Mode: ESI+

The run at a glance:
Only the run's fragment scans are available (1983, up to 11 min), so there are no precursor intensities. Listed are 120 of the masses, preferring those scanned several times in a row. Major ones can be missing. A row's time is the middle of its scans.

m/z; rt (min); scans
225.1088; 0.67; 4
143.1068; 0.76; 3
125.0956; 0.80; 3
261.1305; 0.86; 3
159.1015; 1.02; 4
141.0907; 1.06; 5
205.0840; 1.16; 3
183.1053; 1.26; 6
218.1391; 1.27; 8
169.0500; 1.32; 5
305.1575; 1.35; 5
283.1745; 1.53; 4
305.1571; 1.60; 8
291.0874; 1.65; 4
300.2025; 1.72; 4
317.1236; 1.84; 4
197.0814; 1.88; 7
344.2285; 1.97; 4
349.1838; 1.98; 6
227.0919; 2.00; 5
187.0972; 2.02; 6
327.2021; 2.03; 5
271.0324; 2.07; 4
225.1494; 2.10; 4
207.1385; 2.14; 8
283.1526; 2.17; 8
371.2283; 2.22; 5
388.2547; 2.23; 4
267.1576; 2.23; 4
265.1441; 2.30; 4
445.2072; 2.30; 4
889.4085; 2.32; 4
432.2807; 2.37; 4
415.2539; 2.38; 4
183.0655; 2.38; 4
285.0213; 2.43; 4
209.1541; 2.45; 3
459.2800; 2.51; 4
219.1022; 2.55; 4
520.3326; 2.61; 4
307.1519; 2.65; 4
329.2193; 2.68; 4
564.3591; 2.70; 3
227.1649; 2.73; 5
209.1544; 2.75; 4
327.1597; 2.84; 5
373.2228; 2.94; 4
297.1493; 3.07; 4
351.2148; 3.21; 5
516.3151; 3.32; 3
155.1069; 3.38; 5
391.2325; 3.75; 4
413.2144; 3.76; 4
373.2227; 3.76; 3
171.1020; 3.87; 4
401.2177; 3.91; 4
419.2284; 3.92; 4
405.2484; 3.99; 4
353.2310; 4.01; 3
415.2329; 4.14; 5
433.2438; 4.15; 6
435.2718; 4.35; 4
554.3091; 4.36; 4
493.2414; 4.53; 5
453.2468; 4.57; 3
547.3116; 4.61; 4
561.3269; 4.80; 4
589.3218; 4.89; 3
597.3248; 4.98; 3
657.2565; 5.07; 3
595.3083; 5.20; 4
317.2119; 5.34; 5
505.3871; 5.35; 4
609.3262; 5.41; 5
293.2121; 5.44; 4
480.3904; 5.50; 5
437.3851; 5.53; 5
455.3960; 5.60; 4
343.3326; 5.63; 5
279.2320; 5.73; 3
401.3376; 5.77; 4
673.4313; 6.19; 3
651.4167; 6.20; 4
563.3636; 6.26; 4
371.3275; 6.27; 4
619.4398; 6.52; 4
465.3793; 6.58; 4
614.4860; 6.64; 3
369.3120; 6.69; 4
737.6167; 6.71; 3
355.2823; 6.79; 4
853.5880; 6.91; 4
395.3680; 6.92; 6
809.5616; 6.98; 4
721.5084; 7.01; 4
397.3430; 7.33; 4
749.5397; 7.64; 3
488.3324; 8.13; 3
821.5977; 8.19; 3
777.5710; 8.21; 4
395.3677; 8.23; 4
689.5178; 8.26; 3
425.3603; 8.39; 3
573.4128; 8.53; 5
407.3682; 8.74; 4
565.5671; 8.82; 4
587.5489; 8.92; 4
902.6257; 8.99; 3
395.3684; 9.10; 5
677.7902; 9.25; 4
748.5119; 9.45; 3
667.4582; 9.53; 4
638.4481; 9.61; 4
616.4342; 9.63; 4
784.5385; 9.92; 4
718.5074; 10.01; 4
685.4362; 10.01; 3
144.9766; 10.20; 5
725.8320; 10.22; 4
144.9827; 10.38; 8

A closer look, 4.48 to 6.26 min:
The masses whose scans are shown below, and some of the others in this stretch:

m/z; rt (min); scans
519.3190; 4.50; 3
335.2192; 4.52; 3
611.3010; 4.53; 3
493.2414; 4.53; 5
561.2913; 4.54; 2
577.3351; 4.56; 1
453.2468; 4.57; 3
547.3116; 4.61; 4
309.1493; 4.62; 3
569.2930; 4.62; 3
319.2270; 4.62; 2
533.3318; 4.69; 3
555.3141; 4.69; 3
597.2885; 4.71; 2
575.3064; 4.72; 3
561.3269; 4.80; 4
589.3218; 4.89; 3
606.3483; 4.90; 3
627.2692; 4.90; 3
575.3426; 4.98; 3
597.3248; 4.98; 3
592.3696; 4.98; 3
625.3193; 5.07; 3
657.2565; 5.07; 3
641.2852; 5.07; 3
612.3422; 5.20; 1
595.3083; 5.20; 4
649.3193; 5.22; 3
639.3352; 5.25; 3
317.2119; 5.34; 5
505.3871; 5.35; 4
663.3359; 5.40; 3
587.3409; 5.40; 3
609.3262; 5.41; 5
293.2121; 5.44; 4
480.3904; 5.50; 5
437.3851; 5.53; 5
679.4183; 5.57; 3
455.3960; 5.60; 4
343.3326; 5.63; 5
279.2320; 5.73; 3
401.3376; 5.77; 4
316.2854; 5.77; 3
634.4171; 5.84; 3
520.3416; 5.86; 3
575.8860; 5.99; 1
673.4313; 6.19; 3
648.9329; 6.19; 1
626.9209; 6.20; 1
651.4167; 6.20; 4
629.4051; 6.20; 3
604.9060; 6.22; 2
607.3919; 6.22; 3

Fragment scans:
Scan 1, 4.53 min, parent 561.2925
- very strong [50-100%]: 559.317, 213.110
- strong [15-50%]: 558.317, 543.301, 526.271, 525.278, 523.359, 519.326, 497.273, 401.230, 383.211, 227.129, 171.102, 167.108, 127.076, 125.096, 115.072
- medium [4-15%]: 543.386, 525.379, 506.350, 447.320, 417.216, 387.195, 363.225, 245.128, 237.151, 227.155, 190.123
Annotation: Fragments with one fitting formula: 171.102 C9H15O3+, 127.076 C7H11O2+, 125.096 C8H13O+.

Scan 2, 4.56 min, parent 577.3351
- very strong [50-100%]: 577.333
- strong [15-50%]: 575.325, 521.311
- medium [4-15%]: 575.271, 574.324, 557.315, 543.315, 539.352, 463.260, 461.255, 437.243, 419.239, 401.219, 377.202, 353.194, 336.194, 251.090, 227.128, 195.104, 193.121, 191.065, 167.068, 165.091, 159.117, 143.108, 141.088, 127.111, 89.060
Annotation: Fragments with one fitting formula: 159.117 C12H15+, 89.060 C4H9O2+.

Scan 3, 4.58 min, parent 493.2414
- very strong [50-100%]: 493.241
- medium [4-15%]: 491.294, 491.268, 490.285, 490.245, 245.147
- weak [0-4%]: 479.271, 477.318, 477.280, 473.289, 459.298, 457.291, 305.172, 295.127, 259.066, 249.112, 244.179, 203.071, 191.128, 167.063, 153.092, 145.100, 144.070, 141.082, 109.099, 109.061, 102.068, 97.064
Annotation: Tentative composition C24H38NaO9+. This ion alone may not settle the call.

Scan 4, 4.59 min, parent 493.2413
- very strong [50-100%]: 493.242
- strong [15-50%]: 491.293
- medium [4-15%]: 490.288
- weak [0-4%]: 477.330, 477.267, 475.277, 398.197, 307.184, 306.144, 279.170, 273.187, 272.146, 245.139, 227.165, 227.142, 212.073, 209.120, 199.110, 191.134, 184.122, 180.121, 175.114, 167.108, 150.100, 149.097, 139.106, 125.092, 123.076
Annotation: Tentative composition C24H38NaO9+. This ion alone may not settle the call.

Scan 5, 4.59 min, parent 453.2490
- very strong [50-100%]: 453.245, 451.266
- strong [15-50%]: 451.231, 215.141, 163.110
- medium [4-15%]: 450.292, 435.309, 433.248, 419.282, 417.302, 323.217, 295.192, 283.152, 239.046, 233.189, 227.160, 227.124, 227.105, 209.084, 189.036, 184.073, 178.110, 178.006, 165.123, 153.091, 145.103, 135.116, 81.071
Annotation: Fragments with one fitting formula: 165.123 C6H17N2O3+, 153.091 C9H13O2+, 135.116 C10H15+.

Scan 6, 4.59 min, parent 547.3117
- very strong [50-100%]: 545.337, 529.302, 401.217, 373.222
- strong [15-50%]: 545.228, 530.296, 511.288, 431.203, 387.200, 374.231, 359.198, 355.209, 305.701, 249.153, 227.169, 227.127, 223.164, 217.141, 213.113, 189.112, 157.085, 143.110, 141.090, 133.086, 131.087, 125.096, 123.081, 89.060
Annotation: Precursor loses H2O to 529.302, 2 H2O to 511.288. Fragments with one fitting formula: 157.085 C8H13O3+, 89.060 C4H9O2+. Often a marker: 89.060 (polyethylene glycol unit); isomers are possible.

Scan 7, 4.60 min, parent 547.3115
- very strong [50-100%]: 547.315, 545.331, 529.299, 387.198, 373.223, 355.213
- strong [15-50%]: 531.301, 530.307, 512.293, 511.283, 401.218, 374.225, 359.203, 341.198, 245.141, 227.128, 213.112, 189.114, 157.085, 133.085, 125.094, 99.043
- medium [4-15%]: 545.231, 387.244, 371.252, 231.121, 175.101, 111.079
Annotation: Precursor loses H2O to 529.299.

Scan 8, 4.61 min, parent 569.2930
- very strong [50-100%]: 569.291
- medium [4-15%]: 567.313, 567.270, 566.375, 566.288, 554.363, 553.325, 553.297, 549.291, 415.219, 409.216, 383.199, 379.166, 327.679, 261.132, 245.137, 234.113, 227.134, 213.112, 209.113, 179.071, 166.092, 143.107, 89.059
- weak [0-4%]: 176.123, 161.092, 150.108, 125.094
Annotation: Fragments with one fitting formula: 161.092 C6H13N2O3+, 143.107 C8H15O2+, 89.059 C4H9O2+. Often a marker: 89.059 (polyethylene glycol unit); isomers are possible.

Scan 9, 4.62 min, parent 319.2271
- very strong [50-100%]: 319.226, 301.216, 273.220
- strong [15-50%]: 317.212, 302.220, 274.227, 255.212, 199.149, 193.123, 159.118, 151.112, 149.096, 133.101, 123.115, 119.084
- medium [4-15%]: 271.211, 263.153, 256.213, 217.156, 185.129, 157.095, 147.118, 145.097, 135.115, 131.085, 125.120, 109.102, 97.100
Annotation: Composition C20H31O3+; not identified further. A better scan would help confirm this.

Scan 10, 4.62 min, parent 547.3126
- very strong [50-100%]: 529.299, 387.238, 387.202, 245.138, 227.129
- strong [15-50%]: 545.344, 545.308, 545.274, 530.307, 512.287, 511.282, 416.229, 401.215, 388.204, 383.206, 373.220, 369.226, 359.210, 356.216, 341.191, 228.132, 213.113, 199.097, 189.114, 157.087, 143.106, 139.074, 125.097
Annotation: Tentative formulas, best first: C28H43N4O7+ 0.26.

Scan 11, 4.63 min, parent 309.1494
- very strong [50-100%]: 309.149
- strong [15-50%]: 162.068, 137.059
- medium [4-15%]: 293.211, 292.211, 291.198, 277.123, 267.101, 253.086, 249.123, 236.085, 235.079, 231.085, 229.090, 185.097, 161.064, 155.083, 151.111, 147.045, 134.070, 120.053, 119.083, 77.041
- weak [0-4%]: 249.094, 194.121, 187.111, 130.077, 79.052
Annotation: Composition C20H21O3+; not identified further. A better scan would help confirm this.

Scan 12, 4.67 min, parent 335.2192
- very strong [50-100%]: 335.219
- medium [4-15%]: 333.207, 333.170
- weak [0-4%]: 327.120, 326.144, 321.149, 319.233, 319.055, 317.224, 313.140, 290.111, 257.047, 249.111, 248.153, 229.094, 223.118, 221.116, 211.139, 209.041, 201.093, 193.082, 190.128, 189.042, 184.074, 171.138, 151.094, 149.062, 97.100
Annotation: Tentative composition C18H32NaO4+. A better scan would help confirm this.

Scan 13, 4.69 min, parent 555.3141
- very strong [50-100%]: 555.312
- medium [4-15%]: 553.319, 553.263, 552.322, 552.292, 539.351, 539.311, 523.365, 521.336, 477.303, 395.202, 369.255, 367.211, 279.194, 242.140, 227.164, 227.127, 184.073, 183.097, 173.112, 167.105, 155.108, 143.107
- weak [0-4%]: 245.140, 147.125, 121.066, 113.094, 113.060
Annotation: Fragments with one fitting formula: 113.060 C6H9O2+.

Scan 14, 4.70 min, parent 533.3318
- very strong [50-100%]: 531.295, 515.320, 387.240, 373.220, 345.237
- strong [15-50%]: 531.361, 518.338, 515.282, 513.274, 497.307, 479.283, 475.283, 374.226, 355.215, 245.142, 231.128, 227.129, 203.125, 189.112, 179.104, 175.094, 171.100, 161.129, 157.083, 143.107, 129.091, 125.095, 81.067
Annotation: Tentative composition C27H49O10+. A better scan would help confirm this.

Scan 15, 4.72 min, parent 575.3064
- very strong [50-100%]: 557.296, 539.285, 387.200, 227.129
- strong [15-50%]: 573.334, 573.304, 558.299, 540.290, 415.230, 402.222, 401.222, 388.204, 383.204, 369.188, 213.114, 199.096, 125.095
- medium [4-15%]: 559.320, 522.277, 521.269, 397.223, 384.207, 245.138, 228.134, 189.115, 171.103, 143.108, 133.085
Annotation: Composition C28H47O12+; not identified further.

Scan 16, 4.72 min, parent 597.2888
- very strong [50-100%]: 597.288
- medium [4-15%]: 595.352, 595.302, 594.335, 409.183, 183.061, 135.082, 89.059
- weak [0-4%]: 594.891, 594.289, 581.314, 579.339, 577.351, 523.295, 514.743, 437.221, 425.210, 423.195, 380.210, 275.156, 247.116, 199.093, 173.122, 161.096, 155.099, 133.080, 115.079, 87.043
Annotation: Tentative composition C28H46NaO12+. A better scan would help confirm this.

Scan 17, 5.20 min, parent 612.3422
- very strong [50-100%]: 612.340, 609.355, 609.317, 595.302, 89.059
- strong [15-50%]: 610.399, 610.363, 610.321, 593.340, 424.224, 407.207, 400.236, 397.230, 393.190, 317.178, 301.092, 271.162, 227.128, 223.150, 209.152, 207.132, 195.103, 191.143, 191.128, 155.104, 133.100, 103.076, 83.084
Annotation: Fragments with one fitting formula: 89.059 C4H9O2+. Often a marker: 89.059 (polyethylene glycol unit); isomers are possible.

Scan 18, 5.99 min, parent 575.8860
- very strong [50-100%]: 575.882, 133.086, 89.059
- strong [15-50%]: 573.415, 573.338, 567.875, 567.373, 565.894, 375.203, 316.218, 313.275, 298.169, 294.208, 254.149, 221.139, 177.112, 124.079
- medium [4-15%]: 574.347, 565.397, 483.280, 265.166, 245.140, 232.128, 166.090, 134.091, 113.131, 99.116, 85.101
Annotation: Fragments with one fitting formula: 133.086 C6H13O3+, 99.116 C7H15+, 85.101 C6H13+. Often a marker: 133.086 (polyethylene glycol unit); isomers are possible.

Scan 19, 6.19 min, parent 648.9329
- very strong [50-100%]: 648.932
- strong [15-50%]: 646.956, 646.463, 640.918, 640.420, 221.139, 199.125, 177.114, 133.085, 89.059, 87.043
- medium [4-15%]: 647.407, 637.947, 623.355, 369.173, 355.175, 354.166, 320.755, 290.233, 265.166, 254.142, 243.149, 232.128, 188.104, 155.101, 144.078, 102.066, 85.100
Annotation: Fragments with one fitting formula: 89.059 C4H9O2+, 87.043 C4H7O2+. Often a marker: 89.059 (polyethylene glycol unit); isomers are possible.

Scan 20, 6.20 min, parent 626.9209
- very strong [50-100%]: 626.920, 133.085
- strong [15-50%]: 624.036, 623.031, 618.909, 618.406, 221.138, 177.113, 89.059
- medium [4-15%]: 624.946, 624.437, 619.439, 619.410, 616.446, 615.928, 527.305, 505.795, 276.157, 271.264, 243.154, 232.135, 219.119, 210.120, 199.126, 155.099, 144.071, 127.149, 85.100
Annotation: Fragments with one fitting formula: 127.149 C9H19+, 89.059 C4H9O2+, 85.100 C6H13+. Often a marker: 89.059 (polyethylene glycol unit); isomers are possible.

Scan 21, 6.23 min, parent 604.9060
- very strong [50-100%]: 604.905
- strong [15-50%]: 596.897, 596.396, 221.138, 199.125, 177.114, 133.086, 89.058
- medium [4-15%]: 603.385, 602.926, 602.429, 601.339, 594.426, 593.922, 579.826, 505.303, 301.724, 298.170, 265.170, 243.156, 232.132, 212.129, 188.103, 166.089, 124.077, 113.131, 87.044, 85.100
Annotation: Fragments with one fitting formula: 133.086 C6H13O3+, 87.044 C4H7O2+. Often a marker: 133.086 (polyethylene glycol unit); isomers are possible.

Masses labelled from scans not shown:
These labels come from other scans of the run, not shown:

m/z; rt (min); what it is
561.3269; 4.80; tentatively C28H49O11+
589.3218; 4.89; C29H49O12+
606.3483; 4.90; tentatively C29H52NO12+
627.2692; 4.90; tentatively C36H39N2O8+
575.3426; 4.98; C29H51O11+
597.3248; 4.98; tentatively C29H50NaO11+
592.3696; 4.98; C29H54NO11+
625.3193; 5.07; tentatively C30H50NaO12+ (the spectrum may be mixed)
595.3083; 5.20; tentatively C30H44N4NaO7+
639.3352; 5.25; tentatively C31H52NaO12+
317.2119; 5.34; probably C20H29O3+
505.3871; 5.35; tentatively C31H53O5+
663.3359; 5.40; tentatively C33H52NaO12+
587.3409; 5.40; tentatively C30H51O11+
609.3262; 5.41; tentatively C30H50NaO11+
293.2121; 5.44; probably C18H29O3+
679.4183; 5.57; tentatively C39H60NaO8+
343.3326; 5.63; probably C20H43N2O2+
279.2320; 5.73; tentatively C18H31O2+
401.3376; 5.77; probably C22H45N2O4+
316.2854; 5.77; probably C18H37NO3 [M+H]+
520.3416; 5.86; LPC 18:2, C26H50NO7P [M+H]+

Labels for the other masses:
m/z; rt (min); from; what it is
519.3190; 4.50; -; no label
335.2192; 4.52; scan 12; tentatively C18H32NaO4+
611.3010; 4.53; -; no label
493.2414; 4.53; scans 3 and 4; tentatively C24H38NaO9+
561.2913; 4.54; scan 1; no label
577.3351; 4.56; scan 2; no label
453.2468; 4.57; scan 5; no label
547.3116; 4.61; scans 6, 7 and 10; no label
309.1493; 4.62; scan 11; probably C20H21O3+
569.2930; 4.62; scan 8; no label
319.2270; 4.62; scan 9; probably C20H31O3+
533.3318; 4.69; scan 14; tentatively C27H49O10+
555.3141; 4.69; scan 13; no label
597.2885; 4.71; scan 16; tentatively C28H46NaO12+
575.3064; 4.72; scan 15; probably C28H47O12+
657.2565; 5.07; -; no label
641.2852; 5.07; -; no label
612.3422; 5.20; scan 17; no label
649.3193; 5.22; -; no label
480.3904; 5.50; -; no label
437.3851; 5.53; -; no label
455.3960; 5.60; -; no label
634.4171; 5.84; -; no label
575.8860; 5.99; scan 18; no label
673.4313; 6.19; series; probably an ethoxylated polymer, one of a series with steps of C2H4O
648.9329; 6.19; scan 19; no label
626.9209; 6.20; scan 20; no label
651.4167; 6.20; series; probably an ethoxylated polymer, one of a series with steps of C2H4O
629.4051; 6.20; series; probably an ethoxylated polymer, one of a series with steps of C2H4O
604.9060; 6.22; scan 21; no label
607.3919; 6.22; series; probably an ethoxylated polymer, one of a series with steps of C2H4O